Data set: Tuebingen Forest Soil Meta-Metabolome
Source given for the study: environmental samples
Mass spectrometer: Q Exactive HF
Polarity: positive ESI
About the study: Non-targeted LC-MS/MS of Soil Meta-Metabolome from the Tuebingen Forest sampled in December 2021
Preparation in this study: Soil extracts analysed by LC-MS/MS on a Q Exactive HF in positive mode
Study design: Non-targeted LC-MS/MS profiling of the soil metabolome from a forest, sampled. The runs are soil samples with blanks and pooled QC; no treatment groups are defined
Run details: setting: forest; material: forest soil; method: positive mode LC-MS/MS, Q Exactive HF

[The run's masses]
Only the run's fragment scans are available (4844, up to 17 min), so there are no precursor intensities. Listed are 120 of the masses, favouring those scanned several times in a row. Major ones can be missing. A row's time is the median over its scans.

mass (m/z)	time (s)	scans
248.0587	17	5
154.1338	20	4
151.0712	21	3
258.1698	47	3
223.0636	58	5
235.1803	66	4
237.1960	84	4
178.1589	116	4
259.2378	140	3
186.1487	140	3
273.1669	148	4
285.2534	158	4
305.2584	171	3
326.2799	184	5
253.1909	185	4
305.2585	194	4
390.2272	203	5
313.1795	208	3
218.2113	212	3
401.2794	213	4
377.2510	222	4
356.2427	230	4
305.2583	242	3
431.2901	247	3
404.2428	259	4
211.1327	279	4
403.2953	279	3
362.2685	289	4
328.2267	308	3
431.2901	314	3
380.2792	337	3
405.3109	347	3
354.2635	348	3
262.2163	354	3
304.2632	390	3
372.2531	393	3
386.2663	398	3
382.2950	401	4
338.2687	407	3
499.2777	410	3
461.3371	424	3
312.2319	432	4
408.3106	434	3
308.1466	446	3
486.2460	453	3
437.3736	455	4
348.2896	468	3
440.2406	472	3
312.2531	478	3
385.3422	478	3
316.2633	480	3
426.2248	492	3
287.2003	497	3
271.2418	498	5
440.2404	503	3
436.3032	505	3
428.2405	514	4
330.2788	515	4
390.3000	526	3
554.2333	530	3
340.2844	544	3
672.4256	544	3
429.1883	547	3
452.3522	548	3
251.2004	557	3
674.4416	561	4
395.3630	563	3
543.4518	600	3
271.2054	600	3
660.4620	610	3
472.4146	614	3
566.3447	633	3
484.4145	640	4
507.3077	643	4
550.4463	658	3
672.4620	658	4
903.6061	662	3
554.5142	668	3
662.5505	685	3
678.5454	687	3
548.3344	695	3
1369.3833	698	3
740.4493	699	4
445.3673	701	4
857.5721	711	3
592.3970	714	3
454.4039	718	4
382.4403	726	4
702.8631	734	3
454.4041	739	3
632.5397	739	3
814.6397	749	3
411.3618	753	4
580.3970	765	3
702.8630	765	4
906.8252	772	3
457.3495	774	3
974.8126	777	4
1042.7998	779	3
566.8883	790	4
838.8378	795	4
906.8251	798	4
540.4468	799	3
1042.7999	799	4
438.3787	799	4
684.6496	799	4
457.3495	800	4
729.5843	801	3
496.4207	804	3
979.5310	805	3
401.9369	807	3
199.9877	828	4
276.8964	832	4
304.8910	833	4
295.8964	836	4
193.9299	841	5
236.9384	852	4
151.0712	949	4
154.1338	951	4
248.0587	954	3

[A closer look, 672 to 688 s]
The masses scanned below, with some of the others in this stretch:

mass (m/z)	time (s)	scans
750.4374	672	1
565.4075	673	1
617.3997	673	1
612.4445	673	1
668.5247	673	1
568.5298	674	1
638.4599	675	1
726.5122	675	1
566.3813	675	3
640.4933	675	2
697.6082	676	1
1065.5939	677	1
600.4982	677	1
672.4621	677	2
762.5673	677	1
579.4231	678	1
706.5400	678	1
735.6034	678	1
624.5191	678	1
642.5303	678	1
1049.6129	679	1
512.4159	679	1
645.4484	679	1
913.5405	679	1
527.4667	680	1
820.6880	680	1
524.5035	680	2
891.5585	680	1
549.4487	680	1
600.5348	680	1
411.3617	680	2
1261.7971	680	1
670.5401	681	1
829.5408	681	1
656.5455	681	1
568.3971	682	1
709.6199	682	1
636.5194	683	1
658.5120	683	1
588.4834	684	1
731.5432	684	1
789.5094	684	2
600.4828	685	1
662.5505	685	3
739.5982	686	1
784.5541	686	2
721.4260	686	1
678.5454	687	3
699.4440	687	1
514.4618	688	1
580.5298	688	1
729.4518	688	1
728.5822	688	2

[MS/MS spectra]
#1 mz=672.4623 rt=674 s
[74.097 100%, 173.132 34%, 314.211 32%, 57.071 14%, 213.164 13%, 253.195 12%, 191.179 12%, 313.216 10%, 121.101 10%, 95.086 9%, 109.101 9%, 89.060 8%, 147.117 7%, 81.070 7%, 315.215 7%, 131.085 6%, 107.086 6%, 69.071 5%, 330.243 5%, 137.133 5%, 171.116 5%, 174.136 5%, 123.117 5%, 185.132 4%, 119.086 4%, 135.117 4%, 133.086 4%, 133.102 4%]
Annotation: Fragments with one fitting formula: 109.101 C8H13+, 107.086 C8H11+, 95.086 C7H11+, 89.060 C4H9O2+, 81.070 C6H9+. Formula: undetermined. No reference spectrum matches.

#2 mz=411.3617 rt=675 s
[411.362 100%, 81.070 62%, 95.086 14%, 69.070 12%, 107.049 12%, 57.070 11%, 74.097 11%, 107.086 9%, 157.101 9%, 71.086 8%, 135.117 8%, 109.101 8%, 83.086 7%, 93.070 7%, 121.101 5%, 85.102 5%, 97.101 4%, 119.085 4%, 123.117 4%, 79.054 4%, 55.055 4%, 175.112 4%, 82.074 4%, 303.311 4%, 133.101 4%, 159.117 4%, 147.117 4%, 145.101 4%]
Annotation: Ion formula C29H47O+; adduct and structure open. Estimated probability 1.00. Class: Steroids and steroid derivatives.
Peaks: 55.055 C4H7+; 57.070 C4H9+; 69.070 C5H9+; 71.086 C5H11+; 79.054 C6H7+; 81.070 C6H9+; 83.086 C6H11+; 85.102 C6H13+; 93.070 C7H9+; 95.086 C7H11+; 97.101 C7H13+; 107.049 C7H7O+; 107.086 C8H11+; 109.101 C8H13+; 119.085 C9H11+; 157.101 C12H13+; 175.112 C12H15O+; 411.362 C29H47O+ precursor

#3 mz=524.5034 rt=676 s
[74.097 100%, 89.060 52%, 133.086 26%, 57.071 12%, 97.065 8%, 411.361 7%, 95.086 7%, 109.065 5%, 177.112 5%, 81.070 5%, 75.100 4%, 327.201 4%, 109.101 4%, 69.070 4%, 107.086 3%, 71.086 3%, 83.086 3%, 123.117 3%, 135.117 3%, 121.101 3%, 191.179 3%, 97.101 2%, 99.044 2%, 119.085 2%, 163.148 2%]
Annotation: Ion formula probably C33H66NO3+. Estimated probability 0.83.
Peaks: 57.071 C4H9+; 81.070 C6H9+; 95.086 C7H11+; 97.065 C6H9O+; 109.065 C7H9O+

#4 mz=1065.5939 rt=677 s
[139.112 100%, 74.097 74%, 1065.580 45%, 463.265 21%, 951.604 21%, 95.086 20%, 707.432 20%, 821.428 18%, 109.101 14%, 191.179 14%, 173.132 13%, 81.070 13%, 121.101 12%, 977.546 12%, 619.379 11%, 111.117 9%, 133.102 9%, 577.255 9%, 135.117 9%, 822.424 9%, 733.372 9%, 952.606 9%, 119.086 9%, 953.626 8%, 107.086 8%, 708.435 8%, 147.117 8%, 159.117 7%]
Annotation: Fragments with one fitting formula: 139.112 C9H15O+, 119.086 C9H11+, 111.117 C8H15+, 109.101 C8H13+, 107.086 C8H11+, 95.086 C7H11+, 81.070 C6H9+, 74.097 C4H12N+. Formula: undetermined. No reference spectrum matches.

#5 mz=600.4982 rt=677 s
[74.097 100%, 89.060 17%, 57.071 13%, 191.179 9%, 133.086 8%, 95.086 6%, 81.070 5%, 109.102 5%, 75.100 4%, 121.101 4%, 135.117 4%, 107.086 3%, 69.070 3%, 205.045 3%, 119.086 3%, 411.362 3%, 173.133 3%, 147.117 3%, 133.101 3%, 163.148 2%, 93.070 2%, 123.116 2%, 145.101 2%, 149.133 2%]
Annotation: Ion formula C38H66NO4+; adduct and structure open. Estimated probability 0.98.
Peaks: 57.071 C4H9+; 81.070 C6H9+; 95.086 C7H11+; 109.102 C8H13+; 191.179 C14H23+

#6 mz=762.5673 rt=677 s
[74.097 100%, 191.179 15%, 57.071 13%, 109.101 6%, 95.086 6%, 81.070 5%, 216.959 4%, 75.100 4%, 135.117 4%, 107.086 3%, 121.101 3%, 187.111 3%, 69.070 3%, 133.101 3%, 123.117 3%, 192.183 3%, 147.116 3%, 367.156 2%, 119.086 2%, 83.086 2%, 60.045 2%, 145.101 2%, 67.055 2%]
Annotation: Fragments with one fitting formula: 109.101 C8H13+, 95.086 C7H11+, 81.070 C6H9+. Formula: undetermined. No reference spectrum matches.

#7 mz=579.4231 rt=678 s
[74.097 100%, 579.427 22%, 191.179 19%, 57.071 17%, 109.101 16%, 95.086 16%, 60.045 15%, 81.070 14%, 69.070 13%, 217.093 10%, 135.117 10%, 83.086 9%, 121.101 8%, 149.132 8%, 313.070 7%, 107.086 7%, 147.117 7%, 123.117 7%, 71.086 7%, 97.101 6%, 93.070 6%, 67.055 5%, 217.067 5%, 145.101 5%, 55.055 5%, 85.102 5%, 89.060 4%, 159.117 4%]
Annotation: Fragments with one fitting formula: 149.132 C11H17+, 109.101 C8H13+, 107.086 C8H11+, 97.101 C7H13+, 95.086 C7H11+, 93.070 C7H9+, 81.070 C6H9+, 69.070 C5H9+. Formula: undetermined. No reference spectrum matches.

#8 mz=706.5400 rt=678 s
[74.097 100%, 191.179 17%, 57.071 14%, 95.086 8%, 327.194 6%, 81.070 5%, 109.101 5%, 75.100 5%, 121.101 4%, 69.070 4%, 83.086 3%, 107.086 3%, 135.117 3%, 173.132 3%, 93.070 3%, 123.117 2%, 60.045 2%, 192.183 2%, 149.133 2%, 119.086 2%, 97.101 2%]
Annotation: Fragments with one fitting formula: 95.086 C7H11+, 81.070 C6H9+. Formula: undetermined. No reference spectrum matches.

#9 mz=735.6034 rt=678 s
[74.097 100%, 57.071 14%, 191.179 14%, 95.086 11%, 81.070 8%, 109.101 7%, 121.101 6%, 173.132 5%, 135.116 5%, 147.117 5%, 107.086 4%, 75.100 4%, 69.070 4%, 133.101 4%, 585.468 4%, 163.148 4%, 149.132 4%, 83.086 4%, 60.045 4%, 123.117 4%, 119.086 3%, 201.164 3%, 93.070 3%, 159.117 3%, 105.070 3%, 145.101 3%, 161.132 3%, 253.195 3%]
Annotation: Fragments with one fitting formula: 109.101 C8H13+, 95.086 C7H11+, 81.070 C6H9+. Formula: undetermined. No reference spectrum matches.

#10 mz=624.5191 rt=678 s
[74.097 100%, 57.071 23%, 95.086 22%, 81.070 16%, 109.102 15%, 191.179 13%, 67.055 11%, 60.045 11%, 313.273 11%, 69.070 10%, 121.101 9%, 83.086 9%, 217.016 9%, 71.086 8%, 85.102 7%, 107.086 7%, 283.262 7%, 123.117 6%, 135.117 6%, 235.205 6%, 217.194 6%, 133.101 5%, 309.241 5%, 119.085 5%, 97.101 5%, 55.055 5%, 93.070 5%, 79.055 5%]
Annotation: Ion formula probably C37H70NO6+. Estimated probability 0.57.
Peaks: 55.055 C4H7+; 57.071 C4H9+; 67.055 C5H7+; 69.070 C5H9+; 71.086 C5H11+; 79.055 C6H7+; 81.070 C6H9+; 83.086 C6H11+; 85.102 C6H13+; 93.070 C7H9+; 95.086 C7H11+; 97.101 C7H13+; 107.086 C8H11+; 109.102 C8H13+; 119.085 C9H11+; 191.179 C14H23+; 217.194 C16H25+

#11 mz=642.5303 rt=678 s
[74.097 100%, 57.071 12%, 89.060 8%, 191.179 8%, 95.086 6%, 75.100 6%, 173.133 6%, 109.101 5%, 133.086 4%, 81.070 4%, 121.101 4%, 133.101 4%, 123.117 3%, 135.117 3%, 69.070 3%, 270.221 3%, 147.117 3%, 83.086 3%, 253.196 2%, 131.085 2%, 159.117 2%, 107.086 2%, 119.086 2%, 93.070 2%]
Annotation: Ion formula probably C37H72NO7+. The call may need more than this one scan. Estimated probability 0.58.
Peaks: 57.071 C4H9+; 81.070 C6H9+; 95.086 C7H11+; 109.101 C8H13+; 191.179 C14H23+

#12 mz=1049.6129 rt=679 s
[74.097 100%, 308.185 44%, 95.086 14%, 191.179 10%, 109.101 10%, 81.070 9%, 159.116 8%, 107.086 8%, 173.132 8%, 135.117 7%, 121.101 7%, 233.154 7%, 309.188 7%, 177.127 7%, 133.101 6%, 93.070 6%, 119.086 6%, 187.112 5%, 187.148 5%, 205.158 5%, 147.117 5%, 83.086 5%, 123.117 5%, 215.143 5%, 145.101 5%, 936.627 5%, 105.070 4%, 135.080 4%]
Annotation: Fragments with one fitting formula: 119.086 C9H11+, 109.101 C8H13+, 107.086 C8H11+, 95.086 C7H11+, 93.070 C7H9+, 81.070 C6H9+. Formula: undetermined. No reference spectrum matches.

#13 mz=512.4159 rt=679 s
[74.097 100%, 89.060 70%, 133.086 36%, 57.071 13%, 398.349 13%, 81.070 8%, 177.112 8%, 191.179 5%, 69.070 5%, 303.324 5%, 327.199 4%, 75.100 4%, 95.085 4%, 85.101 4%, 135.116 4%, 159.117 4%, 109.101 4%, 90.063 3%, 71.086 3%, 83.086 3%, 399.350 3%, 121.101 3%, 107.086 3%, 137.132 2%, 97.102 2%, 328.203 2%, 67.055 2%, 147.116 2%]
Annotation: Ion formula probably C26H58NO8+. Estimated probability 0.89. Class: Organooxygen compounds.
Peaks: 57.071 C4H9+; 69.070 C5H9+; 81.070 C6H9+; 89.060 C4H9O2+; 95.085 C7H11+; 177.112 C8H17O4+; 191.179 C14H23+

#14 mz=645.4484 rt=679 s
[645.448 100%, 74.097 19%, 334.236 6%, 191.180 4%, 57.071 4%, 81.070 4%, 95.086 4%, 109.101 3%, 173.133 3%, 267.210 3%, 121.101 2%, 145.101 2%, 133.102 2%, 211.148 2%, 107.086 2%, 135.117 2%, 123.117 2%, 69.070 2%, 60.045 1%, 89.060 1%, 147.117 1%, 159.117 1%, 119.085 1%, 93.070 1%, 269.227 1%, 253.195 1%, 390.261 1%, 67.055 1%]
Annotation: Likely formula C40H62O5 ([M+Na]+, ion C40H62NaO5+). Another ion of the same compound would help confirm this. Estimated probability 0.90.
Peaks: 57.071 C4H9+; 67.055 C5H7+; 69.070 C5H9+; 81.070 C6H9+; 93.070 C7H9+; 95.086 C7H11+; 107.086 C8H11+; 109.101 C8H13+; 119.085 C9H11+; 191.180 C14H23+; 211.148 C16H19+; 253.195 C19H25+; 267.210 C20H27+; 269.227 C20H29+; 645.448 C40H62NaO5+ precursor

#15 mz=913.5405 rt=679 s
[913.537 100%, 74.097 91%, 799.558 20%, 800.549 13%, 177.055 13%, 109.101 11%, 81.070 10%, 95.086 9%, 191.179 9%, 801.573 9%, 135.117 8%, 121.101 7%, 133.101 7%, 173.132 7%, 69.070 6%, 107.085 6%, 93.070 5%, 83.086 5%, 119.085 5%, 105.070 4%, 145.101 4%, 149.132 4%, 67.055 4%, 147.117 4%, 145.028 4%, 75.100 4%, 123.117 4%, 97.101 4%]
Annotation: Fragments with one fitting formula: 119.085 C9H11+, 109.101 C8H13+, 107.085 C8H11+, 95.086 C7H11+, 93.070 C7H9+, 83.086 C6H11+, 69.070 C5H9+. Formula: undetermined. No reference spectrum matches.

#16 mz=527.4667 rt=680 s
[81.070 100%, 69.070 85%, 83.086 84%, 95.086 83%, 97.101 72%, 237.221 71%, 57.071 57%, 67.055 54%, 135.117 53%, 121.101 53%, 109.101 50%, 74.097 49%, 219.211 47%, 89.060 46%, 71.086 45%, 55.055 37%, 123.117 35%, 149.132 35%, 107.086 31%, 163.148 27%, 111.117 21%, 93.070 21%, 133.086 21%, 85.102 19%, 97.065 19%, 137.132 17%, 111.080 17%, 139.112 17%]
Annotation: Likely formula C32H62O5 ([M+H]+, ion C32H63O5+). This scan alone may not settle the call. Estimated probability 0.86.
Peaks: 55.055 C4H7+; 57.071 C4H9+; 67.055 C5H7+; 69.070 C5H9+; 71.086 C5H11+; 81.070 C6H9+; 83.086 C6H11+; 85.102 C6H13+; 93.070 C7H9+; 95.086 C7H11+; 97.065 C6H9O+; 97.101 C7H13+; 107.086 C8H11+; 109.101 C8H13+; 111.080 C7H11O+; 111.117 C8H15+; 137.132 C10H17+; 139.112 C9H15O+; 149.132 C11H17+; 163.148 C12H19+; 219.211 C16H27+; 237.221 C16H29O+
Chance of each structure for C32H62O5 [M+H]+: 16-(16-hydroxyhexadecanoyloxy)hexadecanoic acid, O=C(O)CCCCCCCCCCCCCCCOC(=O)CCCCCCCCCCCCCCCO 0.25; 16-hydroxyhexadecanoyl 16-hydroxyhexadecanoate, O=C(CCCCCCCCCCCCCCCO)OC(=O)CCCCCCCCCCCCCCCO 0.04; none of these 0.71

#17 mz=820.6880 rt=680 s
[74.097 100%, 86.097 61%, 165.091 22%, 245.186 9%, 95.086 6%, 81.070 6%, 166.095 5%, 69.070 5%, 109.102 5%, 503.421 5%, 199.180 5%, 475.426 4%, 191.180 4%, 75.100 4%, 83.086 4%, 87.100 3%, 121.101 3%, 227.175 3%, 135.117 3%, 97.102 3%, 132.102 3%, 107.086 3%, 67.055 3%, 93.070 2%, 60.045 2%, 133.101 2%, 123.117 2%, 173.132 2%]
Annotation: Fragments with one fitting formula: 165.091 C10H13O2+, 95.086 C7H11+, 86.097 C5H12N+. Formula: undetermined. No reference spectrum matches.

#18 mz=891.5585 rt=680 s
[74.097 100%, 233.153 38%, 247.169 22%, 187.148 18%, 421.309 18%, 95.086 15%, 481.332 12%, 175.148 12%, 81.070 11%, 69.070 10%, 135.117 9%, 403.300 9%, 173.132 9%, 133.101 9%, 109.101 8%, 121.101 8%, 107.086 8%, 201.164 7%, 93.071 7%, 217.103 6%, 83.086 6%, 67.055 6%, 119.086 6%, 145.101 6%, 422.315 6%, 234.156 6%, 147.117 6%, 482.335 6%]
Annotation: Fragments with one fitting formula: 119.086 C9H11+, 109.101 C8H13+, 107.086 C8H11+, 95.086 C7H11+, 83.086 C6H11+. Formula: undetermined. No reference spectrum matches.

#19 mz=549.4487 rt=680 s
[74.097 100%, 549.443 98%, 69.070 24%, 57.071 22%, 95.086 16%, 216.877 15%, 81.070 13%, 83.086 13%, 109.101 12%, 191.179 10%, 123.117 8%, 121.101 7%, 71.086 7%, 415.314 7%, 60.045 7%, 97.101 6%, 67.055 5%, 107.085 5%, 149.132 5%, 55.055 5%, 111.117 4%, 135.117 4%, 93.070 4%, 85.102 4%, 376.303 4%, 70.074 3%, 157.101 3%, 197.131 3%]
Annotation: Appears at about the same time as scan 16, and together they fit one molecule, C32H62O5, as [M+H]+ there and [M+Na]+ here. Going by this scan only: Fragments with one fitting formula: 109.101 C8H13+, 107.085 C8H11+, 97.101 C7H13+, 95.086 C7H11+, 83.086 C6H11+, 67.055 C5H7+. Formula: undetermined. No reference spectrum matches.

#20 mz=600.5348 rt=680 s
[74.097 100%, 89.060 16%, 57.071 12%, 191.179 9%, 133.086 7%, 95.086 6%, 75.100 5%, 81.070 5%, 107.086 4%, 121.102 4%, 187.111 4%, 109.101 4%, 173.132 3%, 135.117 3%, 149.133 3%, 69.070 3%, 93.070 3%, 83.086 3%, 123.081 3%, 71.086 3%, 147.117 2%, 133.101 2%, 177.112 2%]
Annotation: Fragments with one fitting formula: 95.086 C7H11+, 89.060 C4H9O2+. Formula: undetermined. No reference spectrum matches.

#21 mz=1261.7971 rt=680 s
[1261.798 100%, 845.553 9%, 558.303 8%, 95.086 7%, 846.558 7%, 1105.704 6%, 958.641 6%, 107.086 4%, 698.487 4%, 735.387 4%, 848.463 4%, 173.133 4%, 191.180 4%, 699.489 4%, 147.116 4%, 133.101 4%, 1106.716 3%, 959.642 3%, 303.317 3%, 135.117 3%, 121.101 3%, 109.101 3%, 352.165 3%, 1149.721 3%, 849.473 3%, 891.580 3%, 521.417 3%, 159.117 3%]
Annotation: Fragments with one fitting formula: 109.101 C8H13+, 107.086 C8H11+, 95.086 C7H11+. Formula: undetermined. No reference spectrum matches.

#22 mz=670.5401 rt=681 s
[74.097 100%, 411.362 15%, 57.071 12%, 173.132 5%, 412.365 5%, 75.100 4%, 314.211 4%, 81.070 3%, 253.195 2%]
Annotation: Ion formula probably C40H73NNaO5+. Another ion of the same compound would help confirm this. Estimated probability 0.67.
Peaks: 57.071 C4H9+; 74.097 C4H12N+; 411.362 C29H47O+

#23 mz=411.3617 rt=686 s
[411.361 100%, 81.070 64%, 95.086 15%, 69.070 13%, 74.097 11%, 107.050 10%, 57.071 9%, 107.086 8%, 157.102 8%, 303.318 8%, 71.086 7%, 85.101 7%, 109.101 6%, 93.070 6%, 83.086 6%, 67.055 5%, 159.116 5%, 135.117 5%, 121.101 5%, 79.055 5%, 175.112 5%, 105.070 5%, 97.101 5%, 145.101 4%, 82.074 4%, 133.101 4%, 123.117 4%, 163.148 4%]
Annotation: Ion formula C29H47O+; adduct and structure open. Estimated probability 1.00. Class: Steroids and steroid derivatives.
Peaks: 57.071 C4H9+; 67.055 C5H7+; 69.070 C5H9+; 71.086 C5H11+; 79.055 C6H7+; 81.070 C6H9+; 83.086 C6H11+; 85.101 C6H13+; 93.070 C7H9+; 95.086 C7H11+; 97.101 C7H13+; 105.070 C8H9+; 107.050 C7H7O+; 107.086 C8H11+; 109.101 C8H13+; 157.102 C12H13+; 163.148 C12H19+; 175.112 C12H15O+; 411.361 C29H47O+ precursor

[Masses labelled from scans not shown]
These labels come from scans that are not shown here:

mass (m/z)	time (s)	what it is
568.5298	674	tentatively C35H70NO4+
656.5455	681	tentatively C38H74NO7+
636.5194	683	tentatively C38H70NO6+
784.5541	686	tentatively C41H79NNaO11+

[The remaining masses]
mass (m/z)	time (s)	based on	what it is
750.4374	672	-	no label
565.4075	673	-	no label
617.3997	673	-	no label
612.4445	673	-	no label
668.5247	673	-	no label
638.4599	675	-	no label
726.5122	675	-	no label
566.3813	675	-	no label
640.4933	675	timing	probably [M+NH4]+ of the molecule that gives 645.4484 (C40H62O5)
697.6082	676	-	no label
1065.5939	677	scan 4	no label
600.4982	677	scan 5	C38H66NO4+
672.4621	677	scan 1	no label
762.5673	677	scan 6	no label
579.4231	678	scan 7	no label
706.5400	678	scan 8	no label
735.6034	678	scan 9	no label
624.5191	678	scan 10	tentatively C37H70NO6+
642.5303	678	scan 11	tentatively C37H72NO7+
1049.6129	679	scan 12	no label
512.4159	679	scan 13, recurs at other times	tentatively C26H58NO8+ (perhaps background, or a peak's tail)
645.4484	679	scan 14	probably C40H62O5 [M+Na]+
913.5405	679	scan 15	no label
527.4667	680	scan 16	probably C32H62O5 [M+H]+
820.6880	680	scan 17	no label
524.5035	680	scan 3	tentatively C33H66NO3+
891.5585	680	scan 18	no label
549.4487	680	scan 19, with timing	probably [M+Na]+ of the molecule that gives 527.4667 (C32H62O5)
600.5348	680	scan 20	no label
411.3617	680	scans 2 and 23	C29H47O+
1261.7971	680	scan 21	no label
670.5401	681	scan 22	tentatively C40H73NNaO5+
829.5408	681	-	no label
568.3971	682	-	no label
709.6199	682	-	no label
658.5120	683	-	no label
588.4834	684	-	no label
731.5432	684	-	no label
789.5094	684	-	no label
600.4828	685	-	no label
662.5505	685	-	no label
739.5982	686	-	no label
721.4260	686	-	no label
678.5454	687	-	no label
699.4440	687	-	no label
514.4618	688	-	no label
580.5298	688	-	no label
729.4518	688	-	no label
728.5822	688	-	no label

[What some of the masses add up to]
- At 679 s, 2 masses probably come from one molecule, C40H62O5: 645.4484 [M+Na]+ and 640.4933 [M+NH4]+.
- At 680 s, 2 masses probably come from one molecule, C32H62O5: 527.4667 [M+H]+ and 549.4487 [M+Na]+.